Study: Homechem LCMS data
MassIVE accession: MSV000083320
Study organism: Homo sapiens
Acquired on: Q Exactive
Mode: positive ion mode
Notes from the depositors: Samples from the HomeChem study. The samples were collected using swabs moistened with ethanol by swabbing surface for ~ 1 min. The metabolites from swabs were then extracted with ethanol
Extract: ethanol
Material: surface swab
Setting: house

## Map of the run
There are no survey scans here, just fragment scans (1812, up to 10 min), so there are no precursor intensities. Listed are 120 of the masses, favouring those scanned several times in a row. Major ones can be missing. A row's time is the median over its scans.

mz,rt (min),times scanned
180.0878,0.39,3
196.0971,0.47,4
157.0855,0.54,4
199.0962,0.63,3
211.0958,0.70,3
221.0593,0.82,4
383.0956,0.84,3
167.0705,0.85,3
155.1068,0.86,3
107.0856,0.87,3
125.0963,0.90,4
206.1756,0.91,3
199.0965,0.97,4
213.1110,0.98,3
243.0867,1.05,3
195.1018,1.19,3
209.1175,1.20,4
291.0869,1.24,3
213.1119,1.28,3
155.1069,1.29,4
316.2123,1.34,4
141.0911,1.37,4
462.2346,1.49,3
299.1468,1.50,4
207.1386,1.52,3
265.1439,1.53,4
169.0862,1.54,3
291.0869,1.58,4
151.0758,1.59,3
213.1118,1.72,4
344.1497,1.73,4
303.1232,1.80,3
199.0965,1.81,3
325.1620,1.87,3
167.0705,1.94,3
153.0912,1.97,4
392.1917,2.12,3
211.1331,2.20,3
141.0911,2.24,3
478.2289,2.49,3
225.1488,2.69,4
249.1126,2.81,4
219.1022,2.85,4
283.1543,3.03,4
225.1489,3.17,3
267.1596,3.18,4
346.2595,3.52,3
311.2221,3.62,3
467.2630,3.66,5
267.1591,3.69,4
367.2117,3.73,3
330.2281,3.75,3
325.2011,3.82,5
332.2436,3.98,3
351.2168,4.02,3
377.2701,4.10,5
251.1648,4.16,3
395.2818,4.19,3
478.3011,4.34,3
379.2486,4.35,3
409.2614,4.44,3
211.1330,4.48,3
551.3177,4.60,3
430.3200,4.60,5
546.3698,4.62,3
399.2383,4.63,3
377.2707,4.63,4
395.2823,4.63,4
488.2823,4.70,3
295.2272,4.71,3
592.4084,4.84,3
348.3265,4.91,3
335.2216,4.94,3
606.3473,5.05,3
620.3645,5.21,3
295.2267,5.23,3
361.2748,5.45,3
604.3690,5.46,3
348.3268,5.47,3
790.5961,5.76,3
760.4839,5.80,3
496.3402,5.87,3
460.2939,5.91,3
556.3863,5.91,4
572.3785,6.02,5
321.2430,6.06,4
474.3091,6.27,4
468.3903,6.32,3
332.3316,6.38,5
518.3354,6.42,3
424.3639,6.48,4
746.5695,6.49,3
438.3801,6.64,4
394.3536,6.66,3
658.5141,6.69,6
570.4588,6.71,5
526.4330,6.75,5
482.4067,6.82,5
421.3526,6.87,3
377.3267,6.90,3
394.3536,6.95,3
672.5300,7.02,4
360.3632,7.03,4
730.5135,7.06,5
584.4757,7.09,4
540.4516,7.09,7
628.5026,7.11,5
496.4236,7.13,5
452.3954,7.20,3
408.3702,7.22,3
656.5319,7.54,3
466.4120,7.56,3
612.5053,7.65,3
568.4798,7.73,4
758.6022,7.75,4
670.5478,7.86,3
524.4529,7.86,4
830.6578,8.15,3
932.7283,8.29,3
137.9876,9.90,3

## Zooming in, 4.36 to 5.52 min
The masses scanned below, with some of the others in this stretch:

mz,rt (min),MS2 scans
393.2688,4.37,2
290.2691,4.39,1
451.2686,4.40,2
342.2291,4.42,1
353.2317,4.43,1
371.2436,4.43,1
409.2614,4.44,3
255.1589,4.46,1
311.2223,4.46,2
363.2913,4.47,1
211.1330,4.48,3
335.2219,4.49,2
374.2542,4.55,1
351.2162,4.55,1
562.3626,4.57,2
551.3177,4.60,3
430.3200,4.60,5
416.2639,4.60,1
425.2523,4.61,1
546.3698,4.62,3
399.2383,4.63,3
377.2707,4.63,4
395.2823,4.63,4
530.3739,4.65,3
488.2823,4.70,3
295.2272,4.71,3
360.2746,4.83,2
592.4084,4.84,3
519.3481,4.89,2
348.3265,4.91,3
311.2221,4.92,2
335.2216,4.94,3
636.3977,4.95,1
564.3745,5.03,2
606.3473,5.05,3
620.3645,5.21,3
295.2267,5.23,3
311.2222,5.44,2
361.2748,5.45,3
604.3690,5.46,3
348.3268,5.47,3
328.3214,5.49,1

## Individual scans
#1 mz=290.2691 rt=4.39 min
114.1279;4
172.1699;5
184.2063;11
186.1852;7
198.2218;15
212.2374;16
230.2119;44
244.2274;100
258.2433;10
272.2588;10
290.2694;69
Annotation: Best ion formula, uncertain: C16H36NO3+. Estimated probability 0.81.
Peak assignments:
290.2694 C16H36NO3+ (precursor)
272.2588 C16H34NO2+ loss of H2O
258.2433 C15H32NO2+ loss of CH4O
244.2274 C14H30NO2+ loss of C2H6O
230.2119 C13H28NO2+ loss of C3H8O
212.2374 C14H30N+ loss of C2H6O3
198.2218 C13H28N+ loss of C3H8O3
186.1852 C11H24NO+
184.2063 C12H26N+
172.1699 C10H22NO+
114.1279 C7H16N+

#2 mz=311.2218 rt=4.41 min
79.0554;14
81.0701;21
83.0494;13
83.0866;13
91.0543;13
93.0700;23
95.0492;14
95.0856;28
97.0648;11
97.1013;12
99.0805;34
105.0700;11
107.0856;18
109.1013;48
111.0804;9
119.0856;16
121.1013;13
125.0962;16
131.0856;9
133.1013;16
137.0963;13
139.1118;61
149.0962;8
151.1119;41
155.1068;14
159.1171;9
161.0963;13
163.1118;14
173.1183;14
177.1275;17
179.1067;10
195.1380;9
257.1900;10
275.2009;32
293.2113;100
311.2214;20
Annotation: The ion is C18H31O4+. Estimated probability 1.00.
Peak assignments:
311.2214 C18H31O4+ (precursor)
293.2113 C18H29O3+ loss of H2O
275.2009 C18H27O2+ loss of 2 H2O
257.1900 C18H25O+ loss of 3 H2O
195.1380 C12H19O2+
179.1067 C11H15O2+
177.1275 C12H17O+
173.1183 C9H17O3+
163.1118 C11H15O+
161.0963 C11H13O+
159.1171 C12H15+
155.1068 C9H15O2+
151.1119 C10H15O+
149.0962 C10H13O+
139.1118 C9H15O+
137.0963 C9H13O+
133.1013 C10H13+
131.0856 C10H11+
125.0962 C8H13O+
121.1013 C9H13+
119.0856 C9H11+
111.0804 C7H11O+
109.1013 C8H13+
107.0856 C8H11+
105.0700 C8H9+
99.0805 C6H11O+
97.1013 C7H13+
97.0648 C6H9O+
95.0856 C7H11+
95.0492 C6H7O+
93.0700 C7H9+
91.0543 C7H7+
83.0866 C6H11+
83.0494 C5H7O+
81.0701 C6H9+

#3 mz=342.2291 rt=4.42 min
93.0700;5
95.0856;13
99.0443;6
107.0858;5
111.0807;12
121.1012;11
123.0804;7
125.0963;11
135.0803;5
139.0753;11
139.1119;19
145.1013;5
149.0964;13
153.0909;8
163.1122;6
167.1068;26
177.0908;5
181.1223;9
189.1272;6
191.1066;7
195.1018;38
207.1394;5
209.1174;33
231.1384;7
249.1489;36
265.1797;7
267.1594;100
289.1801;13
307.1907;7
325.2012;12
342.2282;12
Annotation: The ion is C18H32NO5+. Estimated probability 0.94.
Peak assignments:
342.2282 C18H32NO5+ (precursor)
325.2012 C18H29O5+ loss of NH3
307.1907 C18H27O4+ loss of H2O + NH3
289.1801 C18H25O3+ loss of 2 H2O + NH3
267.1594 C15H23O4+ loss of C3H9NO
265.1797 C16H25O3+ loss of C2H7NO2
249.1489 C15H21O3+
231.1384 C15H19O2+
209.1174 C12H17O3+
195.1018 C11H15O3+
181.1223 C11H17O2+
177.0908 C11H13O2+
167.1068 C10H15O2+
163.1122 C11H15O+
153.0909 C9H13O2+
149.0964 C10H13O+
145.1013 C11H13+
139.1119 C9H15O+
139.0753 C8H11O2+
125.0963 C8H13O+
123.0804 C8H11O+
121.1012 C9H13+
111.0807 C7H11O+
107.0858 C8H11+
99.0443 C5H7O2+
95.0856 C7H11+
93.0700 C7H9+

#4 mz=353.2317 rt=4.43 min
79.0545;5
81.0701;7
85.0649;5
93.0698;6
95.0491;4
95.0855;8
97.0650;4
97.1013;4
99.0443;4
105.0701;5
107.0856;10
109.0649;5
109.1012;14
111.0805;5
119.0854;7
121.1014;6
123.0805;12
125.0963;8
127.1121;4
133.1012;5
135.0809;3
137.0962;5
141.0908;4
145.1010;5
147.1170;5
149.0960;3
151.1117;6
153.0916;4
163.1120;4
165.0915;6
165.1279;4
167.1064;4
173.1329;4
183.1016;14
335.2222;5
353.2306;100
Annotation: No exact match. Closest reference: FA 18:2;O3 ([M+H-H2O]+ 311.2217), shifted by +42.0106 (+C2H2O). 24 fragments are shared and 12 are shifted. Ion formula C20H33O5+. The scaffold is a hypothesis.
Peak assignments:
353.2306 C20H33O5+ (precursor)
335.2222 C20H31O4+ loss of H2O
173.1329 C13H17+
167.1064 C10H15O2+
165.1279 C11H17O+
165.0915 C10H13O2+
163.1120 C11H15O+
153.0916 C9H13O2+
151.1117 C10H15O+
149.0960 C10H13O+
147.1170 C11H15+
145.1010 C11H13+
137.0962 C9H13O+
133.1012 C10H13+
125.0963 C8H13O+
123.0805 C8H11O+
121.1014 C9H13+
119.0854 C9H11+
111.0805 C7H11O+
109.1012 C8H13+
109.0649 C7H9O+
107.0856 C8H11+
105.0701 C8H9+
97.1013 C7H13+
97.0650 C6H9O+
95.0855 C7H11+
95.0491 C6H7O+
93.0698 C7H9+
81.0701 C6H9+
79.0545 C6H7+

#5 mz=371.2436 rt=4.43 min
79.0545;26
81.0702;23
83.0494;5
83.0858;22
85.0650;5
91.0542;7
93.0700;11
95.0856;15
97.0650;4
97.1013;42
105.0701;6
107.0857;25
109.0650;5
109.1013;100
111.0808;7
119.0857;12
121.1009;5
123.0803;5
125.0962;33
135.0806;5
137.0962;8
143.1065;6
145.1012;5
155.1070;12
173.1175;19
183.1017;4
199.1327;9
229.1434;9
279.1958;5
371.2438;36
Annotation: The ion is C20H35O6+. Another ion of the same compound would help confirm this. Estimated probability 0.98.
Peak assignments:
371.2438 C20H35O6+ (precursor)
279.1958 C17H27O3+ loss of C3H8O3
229.1434 C12H21O4+
199.1327 C11H19O3+
183.1017 C10H15O3+
173.1175 C9H17O3+
155.1070 C9H15O2+
145.1012 C11H13+
143.1065 C8H15O2+
137.0962 C9H13O+
125.0962 C8H13O+
123.0803 C8H11O+
121.1009 C9H13+
119.0857 C9H11+
111.0808 C7H11O+
109.1013 C8H13+
109.0650 C7H9O+
107.0857 C8H11+
105.0701 C8H9+
97.1013 C7H13+
97.0650 C6H9O+
95.0856 C7H11+
93.0700 C7H9+
91.0542 C7H7+
85.0650 C5H9O+
83.0858 C6H11+
83.0494 C5H7O+
81.0702 C6H9+
79.0545 C6H7+

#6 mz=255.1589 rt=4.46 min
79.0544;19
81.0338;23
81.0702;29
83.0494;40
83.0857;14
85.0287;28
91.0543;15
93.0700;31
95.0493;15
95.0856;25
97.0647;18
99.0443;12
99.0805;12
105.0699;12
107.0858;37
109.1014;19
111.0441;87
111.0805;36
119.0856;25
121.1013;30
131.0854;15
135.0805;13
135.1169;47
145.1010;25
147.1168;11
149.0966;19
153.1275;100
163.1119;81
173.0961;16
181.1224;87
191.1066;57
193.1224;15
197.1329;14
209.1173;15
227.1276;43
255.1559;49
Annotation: Best ion formula, uncertain: C14H23O4+. Estimated probability 0.78.
Peak assignments:
227.1276 C12H19O4+ loss of C2H4
209.1173 C12H17O3+ loss of C2H6O
193.1224 C12H17O2+ loss of C2H6O2
191.1066 C12H15O2+
181.1224 C11H17O2+ loss of C3H6O2
173.0961 C12H13O+
163.1119 C11H15O+ loss of C3H8O3
153.1275 C10H17O+
149.0966 C10H13O+
147.1168 C11H15+
145.1010 C11H13+
135.1169 C10H15+
131.0854 C10H11+
121.1013 C9H13+
119.0856 C9H11+
111.0805 C7H11O+
111.0441 C6H7O2+
109.1014 C8H13+
107.0858 C8H11+
105.0699 C8H9+
99.0805 C6H11O+
99.0443 C5H7O2+
97.0647 C6H9O+
95.0856 C7H11+
95.0493 C6H7O+
93.0700 C7H9+
91.0543 C7H7+
85.0287 C4H5O2+
83.0857 C6H11+
83.0494 C5H7O+
81.0702 C6H9+
81.0338 C5H5O+
79.0544 C6H7+

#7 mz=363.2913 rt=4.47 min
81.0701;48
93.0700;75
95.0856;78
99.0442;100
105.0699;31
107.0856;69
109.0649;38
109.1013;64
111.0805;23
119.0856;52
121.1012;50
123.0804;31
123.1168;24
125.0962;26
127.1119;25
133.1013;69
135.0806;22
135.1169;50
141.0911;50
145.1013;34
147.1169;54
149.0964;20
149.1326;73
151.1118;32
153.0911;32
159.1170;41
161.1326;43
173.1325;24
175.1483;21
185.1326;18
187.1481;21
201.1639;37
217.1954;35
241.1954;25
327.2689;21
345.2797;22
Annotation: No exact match. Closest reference: Androstane-3,17-diol, CC12CCC3C(CCC4CC(O)CCC43C)C1CCC2O ([M+H]+ 293.2475), shifted by +70.0419 (+C4H6O). 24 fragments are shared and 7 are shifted. That gives C23H38O3 ([M+H]+). The scaffold is a hypothesis.
Peak assignments:
345.2797 C23H37O2+ loss of H2O
327.2689 C23H35O+ loss of 2 H2O
217.1954 C16H25+
201.1639 C15H21+
187.1481 C14H19+
175.1483 C13H19+
173.1325 C13H17+
161.1326 C12H17+
159.1170 C12H15+
151.1118 C10H15O+
149.1326 C11H17+
149.0964 C10H13O+
147.1169 C11H15+
145.1013 C11H13+
141.0911 C8H13O2+
135.1169 C10H15+
133.1013 C10H13+
127.1119 C8H15O+
125.0962 C8H13O+
123.1168 C9H15+
121.1012 C9H13+
119.0856 C9H11+
111.0805 C7H11O+
109.1013 C8H13+
107.0856 C8H11+
105.0699 C8H9+
95.0856 C7H11+
93.0700 C7H9+
81.0701 C6H9+

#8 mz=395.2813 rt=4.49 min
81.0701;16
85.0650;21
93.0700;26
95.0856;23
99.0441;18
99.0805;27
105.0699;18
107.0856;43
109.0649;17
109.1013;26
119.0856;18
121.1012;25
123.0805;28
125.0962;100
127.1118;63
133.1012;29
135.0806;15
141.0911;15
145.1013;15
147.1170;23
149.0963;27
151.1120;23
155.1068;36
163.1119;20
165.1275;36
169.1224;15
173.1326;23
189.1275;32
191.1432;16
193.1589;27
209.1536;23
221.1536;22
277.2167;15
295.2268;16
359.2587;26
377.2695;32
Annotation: The ion is C23H39O5+. Estimated probability 0.98.
Peak assignments:
377.2695 C23H37O4+ loss of H2O
359.2587 C23H35O3+ loss of 2 H2O
295.2268 C18H31O3+
277.2167 C18H29O2+
221.1536 C14H21O2+
209.1536 C13H21O2+
193.1589 C13H21O+
191.1432 C13H19O+
189.1275 C13H17O+
173.1326 C13H17+
169.1224 C10H17O2+
165.1275 C11H17O+
163.1119 C11H15O+
155.1068 C9H15O2+
151.1120 C10H15O+
149.0963 C10H13O+
147.1170 C11H15+
145.1013 C11H13+
141.0911 C8H13O2+
133.1012 C10H13+
127.1118 C8H15O+
125.0962 C8H13O+
123.0805 C8H11O+
121.1012 C9H13+
119.0856 C9H11+
109.1013 C8H13+
109.0649 C7H9O+
107.0856 C8H11+
105.0699 C8H9+
99.0805 C6H11O+
99.0441 C5H7O2+
95.0856 C7H11+
93.0700 C7H9+
85.0650 C5H9O+
81.0701 C6H9+

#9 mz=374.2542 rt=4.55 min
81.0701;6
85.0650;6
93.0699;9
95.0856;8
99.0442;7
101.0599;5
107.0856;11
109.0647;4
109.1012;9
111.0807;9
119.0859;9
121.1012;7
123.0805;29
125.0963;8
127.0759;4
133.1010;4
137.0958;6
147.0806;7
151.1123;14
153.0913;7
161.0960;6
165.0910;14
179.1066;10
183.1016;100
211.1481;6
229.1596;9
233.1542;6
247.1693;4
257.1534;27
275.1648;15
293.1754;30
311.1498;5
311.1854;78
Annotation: Likely formula C19H32O6 ([M+NH4]+, ion C19H36NO6+). Estimated probability 0.92.
Peak assignments:
311.1854 C17H27O5+
293.1754 C17H25O4+
275.1648 C17H23O3+
257.1534 C17H21O2+
247.1693 C16H23O2+
229.1596 C16H21O+
211.1481 C16H19+
183.1016 C10H15O3+
179.1066 C11H15O2+
165.0910 C10H13O2+
161.0960 C11H13O+
153.0913 C9H13O2+
151.1123 C10H15O+
147.0806 C10H11O+
137.0958 C9H13O+
133.1010 C10H13+
127.0759 C7H11O2+
125.0963 C8H13O+
123.0805 C8H11O+
121.1012 C9H13+
119.0859 C9H11+
111.0807 C7H11O+
109.1012 C8H13+
109.0647 C7H9O+
107.0856 C8H11+
101.0599 C5H9O2+
99.0442 C5H7O2+
95.0856 C7H11+
93.0699 C7H9+
85.0650 C5H9O+
81.0701 C6H9+

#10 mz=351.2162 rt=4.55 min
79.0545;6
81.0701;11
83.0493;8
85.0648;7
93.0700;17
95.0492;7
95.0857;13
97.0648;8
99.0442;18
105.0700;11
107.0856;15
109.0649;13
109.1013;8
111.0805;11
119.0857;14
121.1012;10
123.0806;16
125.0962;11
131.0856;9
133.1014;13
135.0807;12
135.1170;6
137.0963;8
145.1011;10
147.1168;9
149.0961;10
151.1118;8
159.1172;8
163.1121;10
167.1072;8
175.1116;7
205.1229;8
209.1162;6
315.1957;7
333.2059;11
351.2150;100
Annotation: The ion is C20H31O5+. Estimated probability 0.95.
Peak assignments:
351.2150 C20H31O5+ (precursor)
333.2059 C20H29O4+ loss of H2O
315.1957 C20H27O3+ loss of 2 H2O
205.1229 C13H17O2+
175.1116 C12H15O+
167.1072 C10H15O2+
163.1121 C11H15O+
159.1172 C12H15+
151.1118 C10H15O+
149.0961 C10H13O+
147.1168 C11H15+
145.1011 C11H13+
137.0963 C9H13O+
135.1170 C10H15+
133.1014 C10H13+
131.0856 C10H11+
125.0962 C8H13O+
123.0806 C8H11O+
121.1012 C9H13+
119.0857 C9H11+
111.0805 C7H11O+
109.1013 C8H13+
109.0649 C7H9O+
107.0856 C8H11+
105.0700 C8H9+
99.0442 C5H7O2+
97.0648 C6H9O+
95.0857 C7H11+
95.0492 C6H7O+
93.0700 C7H9+
85.0648 C5H9O+
83.0493 C5H7O+
81.0701 C6H9+
79.0545 C6H7+

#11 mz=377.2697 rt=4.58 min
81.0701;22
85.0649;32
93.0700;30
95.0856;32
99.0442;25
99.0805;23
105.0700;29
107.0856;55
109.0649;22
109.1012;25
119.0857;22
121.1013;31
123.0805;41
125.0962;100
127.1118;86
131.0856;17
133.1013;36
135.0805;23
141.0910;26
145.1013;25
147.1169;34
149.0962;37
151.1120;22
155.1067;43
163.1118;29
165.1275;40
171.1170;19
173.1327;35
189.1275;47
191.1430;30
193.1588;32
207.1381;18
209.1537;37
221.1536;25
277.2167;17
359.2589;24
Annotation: Level 4: C23H37O4+.
Peak assignments:
359.2589 C23H35O3+ loss of H2O
277.2167 C18H29O2+
221.1536 C14H21O2+
209.1537 C13H21O2+
207.1381 C13H19O2+
193.1588 C13H21O+
191.1430 C13H19O+
189.1275 C13H17O+
173.1327 C13H17+
171.1170 C13H15+
165.1275 C11H17O+
163.1118 C11H15O+
155.1067 C9H15O2+
151.1120 C10H15O+
149.0962 C10H13O+
147.1169 C11H15+
145.1013 C11H13+
141.0910 C8H13O2+
133.1013 C10H13+
131.0856 C10H11+
127.1118 C8H15O+
125.0962 C8H13O+
123.0805 C8H11O+
121.1013 C9H13+
119.0857 C9H11+
109.1012 C8H13+
109.0649 C7H9O+
107.0856 C8H11+
105.0700 C8H9+
99.0805 C6H11O+
99.0442 C5H7O2+
95.0856 C7H11+
93.0700 C7H9+
85.0649 C5H9O+
81.0701 C6H9+

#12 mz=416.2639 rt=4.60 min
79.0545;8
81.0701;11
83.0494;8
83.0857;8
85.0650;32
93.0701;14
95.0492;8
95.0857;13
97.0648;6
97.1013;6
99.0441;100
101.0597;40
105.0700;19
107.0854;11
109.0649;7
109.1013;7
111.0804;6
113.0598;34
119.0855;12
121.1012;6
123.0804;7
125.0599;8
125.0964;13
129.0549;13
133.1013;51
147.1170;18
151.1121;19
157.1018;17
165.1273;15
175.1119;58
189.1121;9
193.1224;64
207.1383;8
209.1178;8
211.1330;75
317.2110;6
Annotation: Likely formula C21H34O7 ([M+NH4]+, ion C21H38NO7+). Estimated probability 0.94.
Peak assignments:
317.2110 C20H29O3+
211.1330 C12H19O3+
209.1178 C12H17O3+
207.1383 C13H19O2+
193.1224 C12H17O2+
189.1121 C9H17O4+
175.1119 C12H15O+
165.1273 C11H17O+
157.1018 C12H13+
151.1121 C10H15O+
147.1170 C11H15+
133.1013 C10H13+
129.0549 C6H9O3+
125.0964 C8H13O+
125.0599 C7H9O2+
123.0804 C8H11O+
121.1012 C9H13+
119.0855 C9H11+
113.0598 C6H9O2+
111.0804 C7H11O+
109.1013 C8H13+
109.0649 C7H9O+
107.0854 C8H11+
105.0700 C8H9+
101.0597 C5H9O2+
99.0441 C5H7O2+
97.1013 C7H13+
97.0648 C6H9O+
95.0857 C7H11+
95.0492 C6H7O+
93.0701 C7H9+
85.0650 C5H9O+
83.0857 C6H11+
83.0494 C5H7O+
81.0701 C6H9+
79.0545 C6H7+

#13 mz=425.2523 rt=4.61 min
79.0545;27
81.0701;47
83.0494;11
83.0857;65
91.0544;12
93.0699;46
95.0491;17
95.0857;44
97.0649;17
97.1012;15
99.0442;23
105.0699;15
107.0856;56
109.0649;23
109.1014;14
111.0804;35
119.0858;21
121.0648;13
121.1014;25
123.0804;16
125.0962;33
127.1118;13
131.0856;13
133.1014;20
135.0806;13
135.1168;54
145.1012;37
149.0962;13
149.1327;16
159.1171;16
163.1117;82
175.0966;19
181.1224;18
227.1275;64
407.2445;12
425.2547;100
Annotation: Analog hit: FA 18:3;O2 | [M+H-H2O]+ | delta +132.0423 | +C5H8O4. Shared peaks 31, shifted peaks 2. Ion formula C23H37O7+. Treat the relationship as a lead only.
Peak assignments:
425.2547 C23H37O7+ (precursor)
407.2445 C23H35O6+ loss of H2O
227.1275 C12H19O4+
163.1117 C11H15O+
159.1171 C12H15+
149.0962 C10H13O+
145.1012 C11H13+
135.1168 C10H15+
133.1014 C10H13+
131.0856 C10H11+
125.0962 C8H13O+
123.0804 C8H11O+
121.1014 C9H13+
121.0648 C8H9O+
119.0858 C9H11+
111.0804 C7H11O+
109.1014 C8H13+
109.0649 C7H9O+
107.0856 C8H11+
105.0699 C8H9+
97.1012 C7H13+
97.0649 C6H9O+
95.0857 C7H11+
95.0491 C6H7O+
93.0699 C7H9+
91.0544 C7H7+
83.0857 C6H11+
83.0494 C5H7O+
81.0701 C6H9+
79.0545 C6H7+

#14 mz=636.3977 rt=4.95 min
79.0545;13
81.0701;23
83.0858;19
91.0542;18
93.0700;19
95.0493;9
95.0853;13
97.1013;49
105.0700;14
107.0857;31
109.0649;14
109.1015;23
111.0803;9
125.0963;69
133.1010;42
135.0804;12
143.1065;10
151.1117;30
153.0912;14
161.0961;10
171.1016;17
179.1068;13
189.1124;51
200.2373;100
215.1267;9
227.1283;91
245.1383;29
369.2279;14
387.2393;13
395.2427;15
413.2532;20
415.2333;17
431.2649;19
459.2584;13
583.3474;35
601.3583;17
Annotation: The ion is C31H58NO12+. Estimated probability 0.90.
Peak assignments:
601.3583 C31H53O11+ loss of H2O + NH3
583.3474 C31H51O10+ loss of 2 H2O + NH3
459.2584 C23H39O9+
431.2649 C22H39O8+
415.2333 C21H35O8+
413.2532 C22H37O7+
387.2393 C20H35O7+
369.2279 C20H33O6+
245.1383 C12H21O5+
227.1283 C12H19O4+
200.2373 C13H30N+
189.1124 C9H17O4+
179.1068 C11H15O2+
171.1016 C9H15O3+
161.0961 C11H13O+
153.0912 C9H13O2+
151.1117 C10H15O+
143.1065 C8H15O2+
133.1010 C10H13+
125.0963 C8H13O+
111.0803 C7H11O+
109.1015 C8H13+
109.0649 C7H9O+
107.0857 C8H11+
105.0700 C8H9+
97.1013 C7H13+
95.0853 C7H11+
95.0493 C6H7O+
93.0700 C7H9+
91.0542 C7H7+
83.0858 C6H11+
81.0701 C6H9+
79.0545 C6H7+

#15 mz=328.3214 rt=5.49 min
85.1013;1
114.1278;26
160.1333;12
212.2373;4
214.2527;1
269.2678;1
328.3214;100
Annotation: The ion is C20H42NO2+. Estimated probability 1.00. Likely class: Carboxylic acids and derivatives.
Peak assignments:
328.3214 C20H42NO2+ (precursor)
214.2527 C14H32N+
212.2373 C14H30N+
160.1333 C8H18NO2+
114.1278 C7H16N+
85.1013 C6H13+

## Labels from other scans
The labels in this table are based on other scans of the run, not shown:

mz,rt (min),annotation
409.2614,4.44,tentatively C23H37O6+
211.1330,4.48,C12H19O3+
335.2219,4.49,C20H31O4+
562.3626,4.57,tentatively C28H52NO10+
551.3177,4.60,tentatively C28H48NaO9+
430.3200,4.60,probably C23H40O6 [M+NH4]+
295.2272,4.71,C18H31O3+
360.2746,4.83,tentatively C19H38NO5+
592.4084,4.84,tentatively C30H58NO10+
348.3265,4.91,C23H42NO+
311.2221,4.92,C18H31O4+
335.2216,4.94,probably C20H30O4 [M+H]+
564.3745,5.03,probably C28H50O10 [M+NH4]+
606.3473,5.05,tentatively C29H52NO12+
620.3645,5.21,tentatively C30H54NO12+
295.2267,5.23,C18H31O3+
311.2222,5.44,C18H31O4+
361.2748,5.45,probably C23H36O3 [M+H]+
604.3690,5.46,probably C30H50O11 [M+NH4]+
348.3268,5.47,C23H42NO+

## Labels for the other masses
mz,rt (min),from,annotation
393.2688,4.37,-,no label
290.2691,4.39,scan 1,tentatively C16H36NO3+
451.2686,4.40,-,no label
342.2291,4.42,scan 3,C18H32NO5+
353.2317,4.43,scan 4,C20H33O5+
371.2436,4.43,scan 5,probably C20H35O6+
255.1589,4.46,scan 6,tentatively C14H23O4+
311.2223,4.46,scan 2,C18H31O4+
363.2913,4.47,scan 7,probably C23H38O3 [M+H]+
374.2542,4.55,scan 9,probably C19H32O6 [M+NH4]+
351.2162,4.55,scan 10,C20H31O5+
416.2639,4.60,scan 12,probably C21H34O7 [M+NH4]+
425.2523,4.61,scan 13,C23H37O7+
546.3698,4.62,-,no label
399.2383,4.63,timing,probably [M+H]+ of the molecule that gives 416.2639 (C21H34O7)
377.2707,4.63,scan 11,C23H37O4+
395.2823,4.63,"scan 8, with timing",probably [M+H-H2O]+ of the molecule that gives 430.3200 (C23H40O6)
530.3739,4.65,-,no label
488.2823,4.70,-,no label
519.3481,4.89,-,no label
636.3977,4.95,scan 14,C31H58NO12+
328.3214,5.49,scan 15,C20H42NO2+

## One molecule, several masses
- At 4.60 min, 2 masses probably come from one molecule, C23H40O6: 430.3200 [M+NH4]+ and 395.2823 [M+H-H2O]+.
- At 4.60 min, 2 masses probably come from one molecule, C21H34O7: 416.2639 [M+NH4]+ and 399.2383 [M+H]+.